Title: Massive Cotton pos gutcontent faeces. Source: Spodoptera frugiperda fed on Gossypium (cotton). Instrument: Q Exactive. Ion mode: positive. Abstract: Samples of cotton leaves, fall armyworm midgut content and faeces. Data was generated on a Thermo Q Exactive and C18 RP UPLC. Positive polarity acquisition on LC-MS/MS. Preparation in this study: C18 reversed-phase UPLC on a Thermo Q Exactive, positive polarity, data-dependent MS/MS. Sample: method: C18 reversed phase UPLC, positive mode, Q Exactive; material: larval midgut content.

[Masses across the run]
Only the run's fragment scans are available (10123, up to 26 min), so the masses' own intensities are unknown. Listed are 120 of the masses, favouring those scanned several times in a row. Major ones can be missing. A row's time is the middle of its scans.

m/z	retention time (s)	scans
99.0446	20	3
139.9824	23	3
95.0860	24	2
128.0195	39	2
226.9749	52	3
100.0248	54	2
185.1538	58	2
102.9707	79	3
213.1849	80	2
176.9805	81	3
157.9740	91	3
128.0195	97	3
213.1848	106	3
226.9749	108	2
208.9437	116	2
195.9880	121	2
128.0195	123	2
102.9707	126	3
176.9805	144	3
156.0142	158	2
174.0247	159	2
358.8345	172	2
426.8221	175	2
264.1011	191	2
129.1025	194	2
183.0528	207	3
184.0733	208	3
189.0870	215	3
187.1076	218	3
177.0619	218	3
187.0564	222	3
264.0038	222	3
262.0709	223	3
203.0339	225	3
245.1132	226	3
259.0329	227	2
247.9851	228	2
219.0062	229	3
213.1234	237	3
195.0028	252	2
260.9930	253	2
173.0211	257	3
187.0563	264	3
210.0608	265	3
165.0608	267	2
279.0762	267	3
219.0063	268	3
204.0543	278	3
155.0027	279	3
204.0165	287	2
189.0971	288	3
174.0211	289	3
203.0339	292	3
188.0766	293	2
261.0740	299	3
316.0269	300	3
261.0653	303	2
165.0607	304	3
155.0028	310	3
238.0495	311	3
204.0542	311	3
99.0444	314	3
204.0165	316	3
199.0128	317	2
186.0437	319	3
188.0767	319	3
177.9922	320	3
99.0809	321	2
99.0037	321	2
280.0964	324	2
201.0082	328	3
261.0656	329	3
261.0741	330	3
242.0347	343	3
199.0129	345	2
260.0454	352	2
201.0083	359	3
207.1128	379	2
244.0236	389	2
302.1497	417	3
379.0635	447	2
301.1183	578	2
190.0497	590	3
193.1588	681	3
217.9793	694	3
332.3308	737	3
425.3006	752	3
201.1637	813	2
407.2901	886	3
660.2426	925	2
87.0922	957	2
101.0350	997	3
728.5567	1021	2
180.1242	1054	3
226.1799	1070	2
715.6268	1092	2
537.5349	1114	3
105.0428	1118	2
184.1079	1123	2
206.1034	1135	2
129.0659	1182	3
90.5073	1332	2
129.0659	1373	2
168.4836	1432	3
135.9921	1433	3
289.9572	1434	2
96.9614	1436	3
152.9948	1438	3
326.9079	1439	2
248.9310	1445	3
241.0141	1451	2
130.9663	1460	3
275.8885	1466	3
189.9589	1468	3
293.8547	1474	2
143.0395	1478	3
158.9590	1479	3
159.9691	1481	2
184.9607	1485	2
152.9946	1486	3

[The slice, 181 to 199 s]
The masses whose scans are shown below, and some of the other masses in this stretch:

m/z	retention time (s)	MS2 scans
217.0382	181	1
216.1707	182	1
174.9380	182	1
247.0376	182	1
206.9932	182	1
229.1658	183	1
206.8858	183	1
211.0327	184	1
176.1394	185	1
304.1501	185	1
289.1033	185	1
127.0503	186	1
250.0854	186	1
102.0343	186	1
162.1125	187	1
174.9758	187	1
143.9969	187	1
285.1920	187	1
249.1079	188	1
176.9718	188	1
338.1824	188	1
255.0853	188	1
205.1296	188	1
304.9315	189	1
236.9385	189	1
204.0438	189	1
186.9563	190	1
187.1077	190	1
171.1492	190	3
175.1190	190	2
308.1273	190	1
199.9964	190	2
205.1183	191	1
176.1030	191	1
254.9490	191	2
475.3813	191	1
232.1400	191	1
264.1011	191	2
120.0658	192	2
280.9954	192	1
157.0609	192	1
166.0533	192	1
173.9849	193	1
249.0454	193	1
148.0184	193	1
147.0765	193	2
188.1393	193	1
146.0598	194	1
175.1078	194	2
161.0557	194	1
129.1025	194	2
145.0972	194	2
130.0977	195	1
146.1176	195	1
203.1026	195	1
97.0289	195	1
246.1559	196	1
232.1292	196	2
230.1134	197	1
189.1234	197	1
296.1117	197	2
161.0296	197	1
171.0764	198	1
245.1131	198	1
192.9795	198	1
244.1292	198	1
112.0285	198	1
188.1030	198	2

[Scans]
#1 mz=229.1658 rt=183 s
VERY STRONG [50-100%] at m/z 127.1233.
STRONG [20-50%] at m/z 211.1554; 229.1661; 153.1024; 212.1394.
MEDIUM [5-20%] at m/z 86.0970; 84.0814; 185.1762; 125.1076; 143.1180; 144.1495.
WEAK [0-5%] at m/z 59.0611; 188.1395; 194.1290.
Ion C10H21N4O2+, likely [M+H]+ of C10H20N4O2; structure open.
Structure candidates for C10H20N4O2 [M+H]+, most likely first: CC(N)=NCCCCC(N=C(C)N)C(=O)O (in silico) (0.15) | none of these (0.85)
Annotated peaks: 59.0611: C2H7N2+ | 84.0814: C5H10N+ | 86.0970: C5H12N+ | 125.1076: C7H13N2+ | 127.1233: C7H15N2+ | 143.1180: C7H15N2O+ loss of C3H6N2O | 144.1495: C7H18N3+ loss of C3H3NO2 | 153.1024: C8H13N2O+ loss of C2H8N2O | 185.1762: C9H21N4+ loss of CO2 | 211.1554: C10H19N4O+ loss of H2O | 212.1394: C10H18N3O2+ loss of NH3 | 229.1661: precursor

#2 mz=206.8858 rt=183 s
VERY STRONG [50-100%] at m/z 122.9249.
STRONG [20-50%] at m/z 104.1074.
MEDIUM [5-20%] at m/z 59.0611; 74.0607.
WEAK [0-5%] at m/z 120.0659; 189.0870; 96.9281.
Not annotated.

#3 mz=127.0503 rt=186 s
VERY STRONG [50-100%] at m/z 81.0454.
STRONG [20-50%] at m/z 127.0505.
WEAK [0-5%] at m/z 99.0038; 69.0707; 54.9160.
Ion C5H7N2O2+, likely [M+H]+ of C5H6N2O2; structure open.
Structure candidates for C5H6N2O2 [M+H]+, most likely first: 4-imidazoleacetic acid, O=C(O)Cc1cnc[nH]1 (0.16) | 1-Imidazoleacetic acid, O=C(O)Cn1ccnc1 (0.10) | none of these (0.74)
Annotated peaks: 81.0454: C4H5N2+ loss of CH2O2 | 127.0505: precursor

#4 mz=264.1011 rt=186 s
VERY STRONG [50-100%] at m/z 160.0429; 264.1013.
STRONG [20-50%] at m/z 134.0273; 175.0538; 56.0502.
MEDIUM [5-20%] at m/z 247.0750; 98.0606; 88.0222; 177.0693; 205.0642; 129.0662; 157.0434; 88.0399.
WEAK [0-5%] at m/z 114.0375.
Ion C9H18N3O4S+, likely [M+H]+ of C9H17N3O4S; structure open. Likely class: Carboxylic acids and derivatives.
Annotated peaks: 56.0502: C3H6N+ | 88.0222: C3H6NS+ | 88.0399: C3H6NO2+ | 98.0606: C5H8NO+ | 114.0375: C5H8NS+ | 129.0662: C5H9N2O2+ | 134.0273: C4H8NO2S+ | 157.0434: C6H9N2OS+ | 160.0429: C6H10NO2S+ | 175.0538: C6H11N2O2S+ loss of C3H7NO2 | 177.0693: C6H13N2O2S+ loss of C3H5NO2 | 205.0642: C7H13N2O3S+ loss of C2H5NO | 247.0750: C9H15N2O4S+ loss of NH3 | 264.1013: precursor

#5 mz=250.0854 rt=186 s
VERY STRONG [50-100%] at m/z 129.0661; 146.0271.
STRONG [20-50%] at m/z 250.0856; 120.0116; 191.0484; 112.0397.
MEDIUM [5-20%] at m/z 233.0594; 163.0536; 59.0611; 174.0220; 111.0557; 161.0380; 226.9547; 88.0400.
Ion C8H16N3O4S+, likely [M+H]+ of C8H15N3O4S; structure open. Likely class: Carboxylic acids and derivatives.
Structure candidates for C8H15N3O4S [M+H]+, most likely first: CC(N)=NC(CSCC(N)C(=O)O)C(=O)O (in silico) (0.19) | none of these (0.81)
Annotated peaks: 59.0611: C2H7N2+ | 88.0400: C3H6NO2+ | 111.0557: C5H7N2O+ | 112.0397: C5H6NO2+ | 120.0116: C3H6NO2S+ | 129.0661: C5H9N2O2+ | 146.0271: C5H8NO2S+ | 161.0380: C5H9N2O2S+ loss of C3H7NO2 | 163.0536: C5H11N2O2S+ loss of C3H5NO2 | 174.0220: C6H8NO3S+ loss of C2H8N2O | 191.0484: C6H11N2O3S+ loss of C2H5NO | 233.0594: C8H13N2O4S+ loss of NH3 | 250.0856: precursor

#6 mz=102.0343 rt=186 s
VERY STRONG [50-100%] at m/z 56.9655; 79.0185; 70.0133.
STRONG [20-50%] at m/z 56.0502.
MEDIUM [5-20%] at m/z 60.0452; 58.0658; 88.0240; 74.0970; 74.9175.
Unknown.

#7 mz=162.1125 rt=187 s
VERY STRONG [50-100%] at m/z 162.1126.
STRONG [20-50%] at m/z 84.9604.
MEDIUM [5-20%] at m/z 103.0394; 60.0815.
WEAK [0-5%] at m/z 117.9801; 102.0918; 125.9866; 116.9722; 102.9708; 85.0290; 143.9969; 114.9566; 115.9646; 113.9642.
Composition C7H16NO3+; not identified further.

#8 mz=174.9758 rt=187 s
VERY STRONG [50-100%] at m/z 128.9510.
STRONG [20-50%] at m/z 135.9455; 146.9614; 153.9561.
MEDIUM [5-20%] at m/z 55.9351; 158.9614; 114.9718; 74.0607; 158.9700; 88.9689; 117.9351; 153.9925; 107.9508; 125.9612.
Reads as inorganic or metal-containing ion.

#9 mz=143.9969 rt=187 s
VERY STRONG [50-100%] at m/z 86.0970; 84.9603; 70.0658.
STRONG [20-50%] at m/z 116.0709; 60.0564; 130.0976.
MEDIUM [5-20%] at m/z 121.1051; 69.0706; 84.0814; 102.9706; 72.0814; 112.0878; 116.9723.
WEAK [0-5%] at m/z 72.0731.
Unassigned.

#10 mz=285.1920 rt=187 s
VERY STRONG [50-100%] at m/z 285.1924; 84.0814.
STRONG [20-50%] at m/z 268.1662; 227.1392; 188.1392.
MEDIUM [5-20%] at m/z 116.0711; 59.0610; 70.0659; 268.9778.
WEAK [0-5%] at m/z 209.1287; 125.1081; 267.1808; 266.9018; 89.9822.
Ion C13H25N4O3+, likely [M+H]+ of C13H24N4O3; structure open. Likely class: Carboxylic acids and derivatives.
Structure candidates for C13H24N4O3 [M+H]+, most likely first: CC(=N)NCCCCC(N)C(=O)N1CCCC1C(=O)O (in silico) (0.16) | none of these (0.84)
Annotated peaks: 59.0610: C2H7N2+ | 70.0659: C4H8N+ | 84.0814: C5H10N+ | 116.0711: C5H10NO2+ | 125.1081: C7H13N2+ | 188.1392: C8H18N3O2+ loss of C5H7NO | 209.1287: C11H17N2O2+ loss of C2H8N2O | 227.1392: C11H19N2O3+ loss of C2H6N2 | 268.1662: C13H22N3O3+ loss of NH3 | 285.1924: precursor

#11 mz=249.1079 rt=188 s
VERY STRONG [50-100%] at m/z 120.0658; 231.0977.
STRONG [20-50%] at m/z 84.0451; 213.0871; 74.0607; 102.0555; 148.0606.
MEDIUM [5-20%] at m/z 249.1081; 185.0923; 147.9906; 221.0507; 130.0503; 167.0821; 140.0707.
[M+H]+ of Glu-Thr (C9H16N2O6); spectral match. CC(O)C(NC(=O)C(N)CCC(=O)O)C(=O)O. Belongs to Organic acids and derivatives / Carboxylic acids and derivatives.
Annotated peaks: 74.0607: C3H8NO+ | 84.0451: C4H6NO+ | 102.0555: C4H8NO2+ (*C(N)CCC(=O)O) | 120.0658: C4H10NO3+ (*NC(C(=O)O)C(C)O) | 130.0503: C5H8NO3+ (*C(=O)C(N)CCC(=O)O) | 140.0707: C7H10NO2+ | 167.0821: C8H11N2O2+ | 185.0923: C8H13N2O3+ loss of CH2O2 + H2O | 213.0871: C9H13N2O4+ loss of 2 H2O | 231.0977: C9H15N2O5+ loss of H2O | 249.1081: precursor

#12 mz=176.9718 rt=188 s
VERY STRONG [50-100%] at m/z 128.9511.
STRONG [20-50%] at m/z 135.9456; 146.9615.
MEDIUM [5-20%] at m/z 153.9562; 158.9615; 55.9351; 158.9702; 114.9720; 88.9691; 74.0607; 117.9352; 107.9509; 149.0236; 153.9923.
Reads as inorganic or metal-containing ion.

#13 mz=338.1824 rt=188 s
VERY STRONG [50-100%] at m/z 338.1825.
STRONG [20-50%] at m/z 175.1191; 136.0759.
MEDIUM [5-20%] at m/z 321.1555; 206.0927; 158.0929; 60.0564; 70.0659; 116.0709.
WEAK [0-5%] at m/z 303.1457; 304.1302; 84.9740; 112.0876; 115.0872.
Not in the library, but it fragments like 2-(2-amino-3-phenylpropanamido)-5-carbamimidamidopentanoic acid (N=C(N)NCCCC(NC(=O)C(N)Cc1ccccc1)C(=O)O) offset by +15.9949 = +O. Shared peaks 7, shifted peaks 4. Likely C15H23N5O4, observed as [M+H]+. Suggests an extra oxygen (hydroxylated or oxidized form). The scaffold is a hypothesis.
Annotated peaks: 70.0659: C4H8N+ | 112.0876: C5H10N3+ | 115.0872: C5H11N2O+ | 116.0709: C5H10NO2+ | 136.0759: C8H10NO+ | 158.0929: C6H12N3O2+ | 175.1191: C6H15N4O2+ | 206.0927: C10H12N3O2+ | 303.1457: C15H19N4O3+ loss of H2O + NH3 | 338.1825: precursor

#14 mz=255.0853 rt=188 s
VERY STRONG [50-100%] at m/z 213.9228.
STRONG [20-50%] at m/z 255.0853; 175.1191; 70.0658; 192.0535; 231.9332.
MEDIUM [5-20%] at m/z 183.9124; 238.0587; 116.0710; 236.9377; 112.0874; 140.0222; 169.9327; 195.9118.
Composition C6H16N4O5P+; not identified further.

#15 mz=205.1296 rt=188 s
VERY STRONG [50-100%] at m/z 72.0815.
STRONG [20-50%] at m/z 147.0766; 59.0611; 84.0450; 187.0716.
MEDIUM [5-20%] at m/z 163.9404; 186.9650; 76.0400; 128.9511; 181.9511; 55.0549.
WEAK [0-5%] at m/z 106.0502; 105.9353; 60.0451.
Tentative composition C7H17N4O3+.
Annotated peaks: 55.0549: C4H7+ | 59.0611: C2H7N2+ | 72.0815: C4H10N+ | 76.0400: C2H6NO2+ | 84.0450: C4H6NO+ | 147.0766: C5H11N2O3+ loss of C2H6N2

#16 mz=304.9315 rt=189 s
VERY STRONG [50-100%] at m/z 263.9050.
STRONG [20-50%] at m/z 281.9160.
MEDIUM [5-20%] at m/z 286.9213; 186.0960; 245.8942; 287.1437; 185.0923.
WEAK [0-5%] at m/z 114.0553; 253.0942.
Reads as inorganic or metal-containing ion.

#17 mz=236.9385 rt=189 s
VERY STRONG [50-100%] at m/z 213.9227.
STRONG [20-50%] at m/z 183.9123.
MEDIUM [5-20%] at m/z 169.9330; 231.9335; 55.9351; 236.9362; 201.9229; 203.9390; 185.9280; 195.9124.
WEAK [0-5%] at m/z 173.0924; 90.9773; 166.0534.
Reads as inorganic or metal-containing ion.

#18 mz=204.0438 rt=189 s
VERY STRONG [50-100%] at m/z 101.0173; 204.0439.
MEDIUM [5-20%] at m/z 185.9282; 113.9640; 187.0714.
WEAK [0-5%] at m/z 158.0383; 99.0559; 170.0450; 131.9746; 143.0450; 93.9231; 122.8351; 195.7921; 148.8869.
Ion C6H10N3O3S+, likely [M+H]+ of C6H9N3O3S; structure open. Likely class: Carboxylic acids and derivatives.
Annotated peaks: 101.0173: C3H5N2S+ | 113.9640: C3NO2S+ loss of C3H10N2O | 158.0383: C5H8N3OS+ loss of CH2O2 | 204.0439: precursor

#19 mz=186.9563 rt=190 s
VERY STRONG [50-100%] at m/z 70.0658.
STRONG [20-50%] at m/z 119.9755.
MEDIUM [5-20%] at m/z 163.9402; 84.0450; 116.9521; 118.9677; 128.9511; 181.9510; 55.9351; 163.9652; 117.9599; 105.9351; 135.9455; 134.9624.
Reads as inorganic or metal-containing ion. This scan alone may not settle the call.

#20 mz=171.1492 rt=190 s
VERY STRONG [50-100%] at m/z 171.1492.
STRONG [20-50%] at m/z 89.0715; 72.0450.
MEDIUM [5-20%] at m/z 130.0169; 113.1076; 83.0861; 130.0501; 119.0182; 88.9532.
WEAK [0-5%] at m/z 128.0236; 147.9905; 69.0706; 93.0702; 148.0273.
Ion C9H19N2O+, likely [M+H]+ of C9H18N2O; structure open.
Annotated peaks: 69.0706: C5H9+ | 72.0450: C3H6NO+ loss of C6H13N | 83.0861: C6H11+ loss of C3H8N2O | 89.0715: C3H9N2O+ loss of C6H10 | 93.0702: C7H9+ | 113.1076: C6H13N2+ loss of C3H6O | 171.1492: precursor

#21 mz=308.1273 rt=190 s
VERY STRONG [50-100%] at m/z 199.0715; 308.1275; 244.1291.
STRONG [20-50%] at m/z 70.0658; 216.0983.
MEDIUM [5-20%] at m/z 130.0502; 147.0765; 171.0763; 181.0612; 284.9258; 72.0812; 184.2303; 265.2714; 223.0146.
Formula candidates: C11H22N3O5S+, score 0.72. Top candidate: [M+H]+ of C11H21N3O5S. Under C11H22N3O5S+: fragments: 244.1291 C10H18N3O4+, 216.0983 C8H14N3O4+, 199.0715 C8H11N2O4+, 181.0612 C8H9N2O3+, 171.0763 C7H11N2O3+, 147.0765 C5H11N2O3+, 130.0502 C5H8NO3+, 72.0812 C4H10N+, 70.0658 C4H8N+.

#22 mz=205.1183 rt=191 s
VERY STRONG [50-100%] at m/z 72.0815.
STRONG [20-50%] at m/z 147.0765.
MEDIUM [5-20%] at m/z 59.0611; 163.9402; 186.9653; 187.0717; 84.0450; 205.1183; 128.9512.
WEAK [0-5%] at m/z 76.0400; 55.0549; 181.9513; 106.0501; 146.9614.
Ion C8H17N2O4+, likely [M+H]+ of C8H16N2O4; structure open. Likely class: Carboxylic acids and derivatives.
Annotated peaks: 59.0611: C2H7N2+ | 72.0815: C4H10N+ | 84.0450: C4H6NO+ | 147.0765: C5H11N2O3+ loss of C3H6O | 205.1183: precursor

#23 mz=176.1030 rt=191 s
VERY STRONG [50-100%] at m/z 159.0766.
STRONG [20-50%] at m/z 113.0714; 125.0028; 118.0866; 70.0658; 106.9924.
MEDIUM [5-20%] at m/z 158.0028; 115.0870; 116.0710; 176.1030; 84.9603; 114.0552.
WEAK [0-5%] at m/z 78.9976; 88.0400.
[M+H]+ of C6H13N3O3: Citrulline, NC(=O)NCCCC(N)C(=O)O. Likely class: Carboxylic acids and derivatives.
Structure candidates for C6H13N3O3 [M+H]+, most likely first: Citrulline, NC(=O)NCCCC(N)C(=O)O (0.91) | none of these (0.09)
Annotated peaks: 70.0658: C4H8N+ | 113.0714: C5H9N2O+ loss of CH5NO2 | 114.0552: C5H8NO2+ loss of CH6N2O | 115.0870: C5H11N2O+ loss of CH3NO2 | 116.0710: C5H10NO2+ (*CCCC(N)C(=O)O) | 118.0866: C5H12NO2+ (*CCCC(N)C(=O)O) | 159.0766: C6H11N2O3+ loss of NH3 | 176.1030: precursor

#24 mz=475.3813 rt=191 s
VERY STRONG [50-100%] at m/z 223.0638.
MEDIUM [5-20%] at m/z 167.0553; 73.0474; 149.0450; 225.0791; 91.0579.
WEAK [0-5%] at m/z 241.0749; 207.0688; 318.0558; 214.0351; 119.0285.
Reads as siloxane background ion.

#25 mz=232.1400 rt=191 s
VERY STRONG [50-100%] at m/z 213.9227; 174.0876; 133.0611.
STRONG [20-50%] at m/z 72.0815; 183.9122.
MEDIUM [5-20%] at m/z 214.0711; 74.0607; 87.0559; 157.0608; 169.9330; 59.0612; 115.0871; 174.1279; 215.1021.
Small ions: 174.0876 C6H12N3O3+, 157.0608 C6H9N2O3+, 115.0871 C5H11N2O+, 87.0559 C3H7N2O+, 59.0612 C2H7N2+.

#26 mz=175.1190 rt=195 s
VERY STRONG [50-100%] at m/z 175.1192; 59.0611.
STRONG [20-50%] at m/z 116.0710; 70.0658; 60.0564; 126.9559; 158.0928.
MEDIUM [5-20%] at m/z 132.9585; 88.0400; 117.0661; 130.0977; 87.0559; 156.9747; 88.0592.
Tentatively Arginine, NC(N)=NCCCC(N)C(=O)O (C6H14N4O2, [M+H]+). Likely class: Carboxylic acids and derivatives.
Structure candidates for C6H14N4O2 [M+H]+, most likely first: Arginine, NC(N)=NCCCC(N)C(=O)O (0.58) | none of these (0.42)
Annotated peaks: 59.0611: C2H7N2+ | 70.0658: C4H8N+ | 87.0559: C3H7N2O+ loss of C3H8N2O | 88.0400: C3H6NO2+ loss of C3H9N3 | 116.0710: C5H10NO2+ loss of CH5N3 | 117.0661: C4H9N2O2+ loss of C2H6N2 | 130.0977: C5H12N3O+ loss of CH3NO | 158.0928: C6H12N3O2+ loss of NH3 | 175.1192: precursor

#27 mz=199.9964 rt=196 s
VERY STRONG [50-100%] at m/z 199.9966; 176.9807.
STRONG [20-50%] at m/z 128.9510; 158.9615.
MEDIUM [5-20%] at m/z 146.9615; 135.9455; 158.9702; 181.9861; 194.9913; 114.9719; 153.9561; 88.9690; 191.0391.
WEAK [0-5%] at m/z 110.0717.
Reads as inorganic or metal-containing ion.

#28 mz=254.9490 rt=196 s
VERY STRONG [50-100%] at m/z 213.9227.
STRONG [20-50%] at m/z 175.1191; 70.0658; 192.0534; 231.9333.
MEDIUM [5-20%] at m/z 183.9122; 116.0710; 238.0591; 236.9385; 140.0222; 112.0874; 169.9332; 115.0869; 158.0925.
Probably not a sample metabolite as such: iron adduct ion, FeC4H9NO6S+.

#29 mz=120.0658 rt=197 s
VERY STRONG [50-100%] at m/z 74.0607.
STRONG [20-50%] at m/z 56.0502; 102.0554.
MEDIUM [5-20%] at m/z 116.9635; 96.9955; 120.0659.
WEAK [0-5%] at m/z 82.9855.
Ion C4H10NO3+, likely [M+H]+ of C4H9NO3; structure open. Likely class: Carboxylic acids and derivatives.
Structure candidates for C4H9NO3 [M+H]+, most likely first: threonine, CC(O)C(N)C(=O)O (0.14) | none of these (0.86)
Annotated peaks: 56.0502: C3H6N+ loss of CH2O2 + H2O | 74.0607: C3H8NO+ loss of CH2O2 | 102.0554: C4H8NO2+ loss of H2O | 120.0659: precursor

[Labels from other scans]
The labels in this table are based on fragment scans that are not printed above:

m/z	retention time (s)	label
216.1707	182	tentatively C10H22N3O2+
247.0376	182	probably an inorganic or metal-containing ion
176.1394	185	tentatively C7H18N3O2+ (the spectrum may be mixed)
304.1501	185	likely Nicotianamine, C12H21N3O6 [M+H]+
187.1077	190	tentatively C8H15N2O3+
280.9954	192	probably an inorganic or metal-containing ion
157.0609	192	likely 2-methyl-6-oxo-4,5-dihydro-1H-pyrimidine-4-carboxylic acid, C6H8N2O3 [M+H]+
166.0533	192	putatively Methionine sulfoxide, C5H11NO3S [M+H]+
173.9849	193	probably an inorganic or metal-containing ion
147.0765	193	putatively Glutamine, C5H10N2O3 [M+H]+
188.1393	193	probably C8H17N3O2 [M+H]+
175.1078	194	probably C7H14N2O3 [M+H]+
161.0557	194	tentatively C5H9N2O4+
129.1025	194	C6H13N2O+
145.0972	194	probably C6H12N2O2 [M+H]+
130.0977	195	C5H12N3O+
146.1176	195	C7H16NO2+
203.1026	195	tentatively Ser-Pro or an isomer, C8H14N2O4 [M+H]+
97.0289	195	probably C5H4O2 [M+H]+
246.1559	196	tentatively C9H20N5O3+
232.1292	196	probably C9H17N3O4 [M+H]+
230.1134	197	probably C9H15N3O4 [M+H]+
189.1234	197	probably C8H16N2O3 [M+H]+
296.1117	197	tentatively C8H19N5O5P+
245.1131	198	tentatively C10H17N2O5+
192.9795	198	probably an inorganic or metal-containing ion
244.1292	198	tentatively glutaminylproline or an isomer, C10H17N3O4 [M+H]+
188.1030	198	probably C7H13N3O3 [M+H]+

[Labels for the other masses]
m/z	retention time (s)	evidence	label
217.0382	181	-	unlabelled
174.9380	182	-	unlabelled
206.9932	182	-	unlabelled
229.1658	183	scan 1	probably C10H20N4O2 [M+H]+
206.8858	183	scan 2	unlabelled
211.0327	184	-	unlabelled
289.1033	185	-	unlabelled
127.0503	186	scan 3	probably C5H6N2O2 [M+H]+
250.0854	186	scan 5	probably C8H15N3O4S [M+H]+
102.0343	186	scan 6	unlabelled
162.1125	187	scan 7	probably C7H16NO3+
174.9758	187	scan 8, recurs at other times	probably an inorganic or metal-containing ion (perhaps background, or a peak's tail)
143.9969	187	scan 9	unlabelled
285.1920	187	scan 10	probably C13H24N4O3 [M+H]+
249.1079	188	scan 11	putatively Glu-Thr, C9H16N2O6 [M+H]+
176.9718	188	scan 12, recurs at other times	probably an inorganic or metal-containing ion (perhaps background, or a peak's tail)
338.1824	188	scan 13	probably C15H23N5O4 [M+H]+
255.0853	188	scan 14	probably C6H16N4O5P+
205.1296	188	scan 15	tentatively C7H17N4O3+
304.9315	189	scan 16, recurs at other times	probably an inorganic or metal-containing ion (perhaps background, or a peak's tail)
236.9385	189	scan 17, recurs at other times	probably an inorganic or metal-containing ion (perhaps background, or a peak's tail)
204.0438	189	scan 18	probably C6H9N3O3S [M+H]+
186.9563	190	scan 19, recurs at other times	probably an inorganic or metal-containing ion (perhaps background, or a peak's tail)
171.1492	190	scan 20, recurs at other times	probably C9H18N2O [M+H]+ (perhaps background, or a peak's tail)
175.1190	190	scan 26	tentatively Arginine, C6H14N4O2 [M+H]+
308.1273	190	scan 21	unlabelled
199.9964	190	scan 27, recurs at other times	probably an inorganic or metal-containing ion (perhaps background, or a peak's tail)
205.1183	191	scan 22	probably C8H16N2O4 [M+H]+
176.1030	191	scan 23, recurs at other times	Citrulline, C6H13N3O3 [M+H]+ (perhaps background, or a peak's tail)
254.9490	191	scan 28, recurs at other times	probably an iron adduct ion (perhaps background, or a peak's tail)
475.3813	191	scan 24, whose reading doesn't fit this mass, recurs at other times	unlabelled (perhaps background, or a peak's tail)
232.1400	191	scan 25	unlabelled
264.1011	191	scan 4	probably C9H17N3O4S [M+H]+
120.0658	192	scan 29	probably C4H9NO3 [M+H]+
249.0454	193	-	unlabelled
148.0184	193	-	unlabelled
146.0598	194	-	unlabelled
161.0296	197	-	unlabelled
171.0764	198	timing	probably [M+H-NH3]+ of the molecule that gives 188.1030 (C7H13N3O3)
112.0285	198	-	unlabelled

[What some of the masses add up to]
- At 198 s, 2 masses probably come from one molecule, C7H13N3O3: 188.1030 [M+H]+ and 171.0764 [M+H-NH3]+.